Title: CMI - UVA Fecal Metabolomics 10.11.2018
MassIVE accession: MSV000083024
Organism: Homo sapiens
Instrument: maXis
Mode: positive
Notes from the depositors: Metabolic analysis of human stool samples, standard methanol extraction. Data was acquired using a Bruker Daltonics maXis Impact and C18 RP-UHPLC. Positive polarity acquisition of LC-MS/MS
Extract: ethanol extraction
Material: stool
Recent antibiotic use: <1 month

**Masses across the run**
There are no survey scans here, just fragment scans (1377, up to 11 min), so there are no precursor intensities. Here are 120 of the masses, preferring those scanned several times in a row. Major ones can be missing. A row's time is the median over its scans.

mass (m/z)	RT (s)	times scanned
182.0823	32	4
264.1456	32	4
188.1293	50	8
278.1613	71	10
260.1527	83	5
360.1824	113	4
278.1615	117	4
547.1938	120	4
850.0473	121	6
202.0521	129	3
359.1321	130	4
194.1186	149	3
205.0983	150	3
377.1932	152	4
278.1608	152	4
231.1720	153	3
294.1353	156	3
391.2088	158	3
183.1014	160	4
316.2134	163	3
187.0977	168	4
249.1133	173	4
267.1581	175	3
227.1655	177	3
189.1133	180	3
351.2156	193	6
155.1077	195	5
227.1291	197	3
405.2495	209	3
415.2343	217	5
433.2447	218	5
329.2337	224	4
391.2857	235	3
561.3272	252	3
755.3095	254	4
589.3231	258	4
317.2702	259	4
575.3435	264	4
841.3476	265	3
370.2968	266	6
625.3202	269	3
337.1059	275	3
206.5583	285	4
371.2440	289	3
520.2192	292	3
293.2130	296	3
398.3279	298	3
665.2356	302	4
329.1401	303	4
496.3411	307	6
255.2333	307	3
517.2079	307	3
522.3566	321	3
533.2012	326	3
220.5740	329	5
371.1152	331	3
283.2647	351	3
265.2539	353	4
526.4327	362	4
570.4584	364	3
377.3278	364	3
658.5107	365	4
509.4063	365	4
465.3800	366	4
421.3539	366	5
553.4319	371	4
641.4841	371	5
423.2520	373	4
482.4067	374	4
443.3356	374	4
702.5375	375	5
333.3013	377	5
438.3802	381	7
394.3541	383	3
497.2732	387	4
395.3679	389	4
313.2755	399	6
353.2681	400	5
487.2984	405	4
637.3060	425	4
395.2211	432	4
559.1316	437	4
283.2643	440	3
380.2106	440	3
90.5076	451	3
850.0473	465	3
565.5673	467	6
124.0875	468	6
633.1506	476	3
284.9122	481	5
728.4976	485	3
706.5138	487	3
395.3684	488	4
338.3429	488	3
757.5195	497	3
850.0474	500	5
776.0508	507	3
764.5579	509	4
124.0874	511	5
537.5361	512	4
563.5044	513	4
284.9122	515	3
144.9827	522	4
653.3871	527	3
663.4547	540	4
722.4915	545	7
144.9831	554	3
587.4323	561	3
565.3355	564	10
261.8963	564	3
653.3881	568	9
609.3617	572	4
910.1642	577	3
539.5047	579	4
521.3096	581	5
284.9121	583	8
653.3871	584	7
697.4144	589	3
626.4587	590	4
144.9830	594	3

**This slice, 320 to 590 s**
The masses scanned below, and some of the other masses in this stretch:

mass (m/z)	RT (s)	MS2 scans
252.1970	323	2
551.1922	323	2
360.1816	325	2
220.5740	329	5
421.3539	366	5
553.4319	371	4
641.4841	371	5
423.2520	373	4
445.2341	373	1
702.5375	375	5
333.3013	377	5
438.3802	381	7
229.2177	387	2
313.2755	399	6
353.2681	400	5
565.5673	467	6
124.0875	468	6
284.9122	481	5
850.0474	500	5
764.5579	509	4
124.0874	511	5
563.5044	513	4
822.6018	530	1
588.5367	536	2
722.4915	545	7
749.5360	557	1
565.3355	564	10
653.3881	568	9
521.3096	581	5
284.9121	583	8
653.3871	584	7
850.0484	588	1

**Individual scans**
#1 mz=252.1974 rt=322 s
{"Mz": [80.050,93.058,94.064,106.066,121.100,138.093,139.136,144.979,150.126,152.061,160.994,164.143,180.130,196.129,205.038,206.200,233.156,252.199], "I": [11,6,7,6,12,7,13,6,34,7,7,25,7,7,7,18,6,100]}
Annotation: The ion is C15H26NO2+. A better scan would help confirm this.

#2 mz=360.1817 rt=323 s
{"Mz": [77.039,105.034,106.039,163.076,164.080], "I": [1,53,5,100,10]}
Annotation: [M+NH4]+ of C20H22O5; probably Di(propylene glycol) dibenzoate, CC(COCC(C)OC(=O)c1ccccc1)OC(=O)c1ccccc1 or a near isomer. Estimated probability 0.83. Class: Benzene and substituted derivatives.
Peaks:
163.076 C10H11O2+
105.034 C7H5O+
Candidates for C20H22O5 [M+NH4]+, with the chance of each:
31% Di(propylene glycol) dibenzoate, CC(COCC(C)OC(=O)c1ccccc1)OC(=O)c1ccccc1
14% 2-(2-benzoyloxypropoxy)propyl benzoate, CC(COC(=O)c1ccccc1)OCC(C)OC(=O)c1ccccc1
6% 2-(1-benzoyloxypropan-2-yloxy)propyl benzoate, CC(COC(=O)c1ccccc1)OC(C)COC(=O)c1ccccc1
4% 3-(3-benzoyloxypropoxy)propyl benzoate, O=C(OCCCOCCCOC(=O)c1ccccc1)c1ccccc1
45% none of these

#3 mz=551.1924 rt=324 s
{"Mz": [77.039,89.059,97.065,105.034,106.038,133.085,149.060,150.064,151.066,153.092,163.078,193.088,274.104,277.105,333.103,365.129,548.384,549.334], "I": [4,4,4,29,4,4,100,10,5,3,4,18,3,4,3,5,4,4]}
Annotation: Likely formula C30H30O10 ([M+H]+, ion C30H31O10+). Estimated probability 0.80.
Peaks:
193.088 C11H13O3+
149.060 C9H9O2+
105.034 C7H5O+
97.065 C6H9O+
89.059 C4H9O2+
Candidates for C30H30O10 [M+H]+, with the chance of each:
19% O=C(OCCOCCOC(=O)c1ccccc1C(=O)OCCOCCOC(=O)c1ccccc1)c1ccccc1 (in silico)
81% none of these

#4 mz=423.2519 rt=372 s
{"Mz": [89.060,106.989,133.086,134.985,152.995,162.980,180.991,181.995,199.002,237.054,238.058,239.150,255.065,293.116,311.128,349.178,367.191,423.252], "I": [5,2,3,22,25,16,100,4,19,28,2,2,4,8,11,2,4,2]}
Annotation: Likely dibutyl 2-dibutoxyphosphorylbutanedioate, CCCCOC(=O)CC(C(=O)OCCCC)P(=O)(OCCCC)OCCCC (C20H39O7P, [M+H]+). Estimated probability 0.76.
Peaks:
423.252 C20H40O7P+ precursor
311.128 C12H24O7P+
293.116 C12H22O6P+
255.065 C8H16O7P+
237.054 C8H14O6P+
199.002 C4H8O7P+
180.991 C4H6O6P+
162.980 C4H4O5P+
152.995 C3H6O5P+
134.985 C3H4O4P+
89.060 C4H9O2+
Candidates for C20H39O7P [M+H]+, with the chance of each:
76% dibutyl 2-dibutoxyphosphorylbutanedioate, CCCCOC(=O)CC(C(=O)OCCCC)P(=O)(OCCCC)OCCCC
24% none of these

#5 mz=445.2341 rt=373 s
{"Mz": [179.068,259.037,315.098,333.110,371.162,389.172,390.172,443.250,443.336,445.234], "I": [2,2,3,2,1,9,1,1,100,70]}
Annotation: Comes out with scan 4, and together they fit one molecule, C20H39O7P, as [M+H]+ there and [M+Na]+ here. That would make the ion C20H39NaO7P+.

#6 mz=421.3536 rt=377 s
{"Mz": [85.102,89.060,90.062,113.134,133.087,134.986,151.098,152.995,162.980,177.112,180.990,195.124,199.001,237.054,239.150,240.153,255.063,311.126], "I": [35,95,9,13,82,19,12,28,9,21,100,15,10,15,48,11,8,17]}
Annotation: Likely formula C23H48O6 ([M+H]+, ion C23H49O6+). Estimated probability 0.91. Class: Organooxygen compounds.
Peaks:
239.150 C10H23O6+
195.124 C8H19O5+
151.098 C6H15O4+
113.134 C8H17+
85.102 C6H13+
Candidates for C23H48O6 [M+H]+, with the chance of each:
26% 2-[2-[2-[2-(2-tridecoxyethoxy)ethoxy]ethoxy]ethoxy]ethanol, CCCCCCCCCCCCCOCCOCCOCCOCCOCCO
74% none of these

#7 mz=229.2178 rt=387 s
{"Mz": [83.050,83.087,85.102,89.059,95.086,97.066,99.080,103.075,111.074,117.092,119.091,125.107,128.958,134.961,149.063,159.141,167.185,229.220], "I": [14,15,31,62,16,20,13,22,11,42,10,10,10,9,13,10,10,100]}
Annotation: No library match. No confident formula. Fragments with one fitting formula: 85.102 C6H13+.

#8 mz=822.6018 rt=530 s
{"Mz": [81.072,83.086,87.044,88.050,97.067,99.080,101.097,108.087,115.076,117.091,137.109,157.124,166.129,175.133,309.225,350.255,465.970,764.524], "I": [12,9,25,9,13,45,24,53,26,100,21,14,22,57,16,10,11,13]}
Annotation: Ion formula probably C47H85NO8P+. Estimated probability 0.57.
Peaks:
764.524 C43H75NO8P+
309.225 C22H29O+
175.133 C9H19O3+
157.124 C9H17O2+
117.091 C6H13O2+
115.076 C6H11O2+
101.097 C6H13O+
87.044 C4H7O2+
83.086 C6H11+

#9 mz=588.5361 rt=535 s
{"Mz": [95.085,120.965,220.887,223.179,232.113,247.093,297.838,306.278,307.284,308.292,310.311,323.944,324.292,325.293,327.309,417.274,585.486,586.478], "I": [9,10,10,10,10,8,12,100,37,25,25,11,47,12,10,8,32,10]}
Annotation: The ion is C38H70NO3+.

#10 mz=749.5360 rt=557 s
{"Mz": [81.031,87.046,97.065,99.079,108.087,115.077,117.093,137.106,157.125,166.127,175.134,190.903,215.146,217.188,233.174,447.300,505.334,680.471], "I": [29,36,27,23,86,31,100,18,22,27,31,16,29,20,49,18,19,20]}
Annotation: Ion formula probably C42H78KO8+. This ion alone may not settle the call.

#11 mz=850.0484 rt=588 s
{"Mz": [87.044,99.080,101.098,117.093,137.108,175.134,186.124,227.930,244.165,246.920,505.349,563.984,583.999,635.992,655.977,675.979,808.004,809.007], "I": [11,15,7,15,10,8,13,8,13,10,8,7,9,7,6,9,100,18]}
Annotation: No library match. No confident formula. Precursor loses C3H6 to 808.004. Fragments with one fitting formula: 137.108 C8H13N2+, 101.098 C6H13O+, 87.044 C4H7O2+.

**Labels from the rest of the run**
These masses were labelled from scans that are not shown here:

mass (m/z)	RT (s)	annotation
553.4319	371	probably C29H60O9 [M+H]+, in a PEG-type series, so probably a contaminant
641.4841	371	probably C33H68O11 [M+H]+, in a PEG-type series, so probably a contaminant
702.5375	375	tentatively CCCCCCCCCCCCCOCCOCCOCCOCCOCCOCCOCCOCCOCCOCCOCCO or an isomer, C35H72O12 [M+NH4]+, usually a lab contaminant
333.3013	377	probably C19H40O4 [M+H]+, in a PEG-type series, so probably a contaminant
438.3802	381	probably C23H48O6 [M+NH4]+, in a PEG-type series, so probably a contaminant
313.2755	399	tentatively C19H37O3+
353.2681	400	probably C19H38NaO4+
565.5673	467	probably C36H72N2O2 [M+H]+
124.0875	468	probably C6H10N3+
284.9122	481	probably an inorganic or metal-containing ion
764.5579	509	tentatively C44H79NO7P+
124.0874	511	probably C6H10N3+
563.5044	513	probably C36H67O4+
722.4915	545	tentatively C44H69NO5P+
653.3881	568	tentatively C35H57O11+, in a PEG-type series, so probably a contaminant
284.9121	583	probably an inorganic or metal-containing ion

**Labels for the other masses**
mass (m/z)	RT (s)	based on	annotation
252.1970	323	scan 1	probably C15H26NO2+
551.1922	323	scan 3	probably C30H30O10 [M+H]+
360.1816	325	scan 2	likely Di(propylene glycol) dibenzoate or an isomer, C20H22O5 [M+NH4]+, usually a lab contaminant
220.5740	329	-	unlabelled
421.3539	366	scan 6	probably C23H48O6 [M+H]+, in a PEG-type series, so probably a contaminant
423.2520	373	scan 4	likely dibutyl 2-dibutoxyphosphorylbutanedioate, C20H39O7P [M+H]+, usually a lab contaminant
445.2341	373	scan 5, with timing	probably [M+Na]+ of the molecule that gives 423.2520 (likely dibutyl 2-dibutoxyphosphorylbutanedioate), usually a lab contaminant
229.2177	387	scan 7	unlabelled
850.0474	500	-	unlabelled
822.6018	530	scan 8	tentatively C47H85NO8P+
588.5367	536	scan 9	probably C38H70NO3+
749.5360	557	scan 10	tentatively C42H78KO8+
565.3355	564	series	likely a PEG-type polymer or detergent, in a series with steps of C2H4O
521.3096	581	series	likely a PEG-type polymer or detergent, in a series with steps of C2H4O
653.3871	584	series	likely a PEG-type polymer or detergent, in a series with steps of C2H4O
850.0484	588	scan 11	unlabelled

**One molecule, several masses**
- At 373 s, 2 masses probably come from one molecule, likely dibutyl 2-dibutoxyphosphorylbutanedioate (C20H39O7P), usually a lab contaminant: 423.2520 [M+H]+ and 445.2341 [M+Na]+.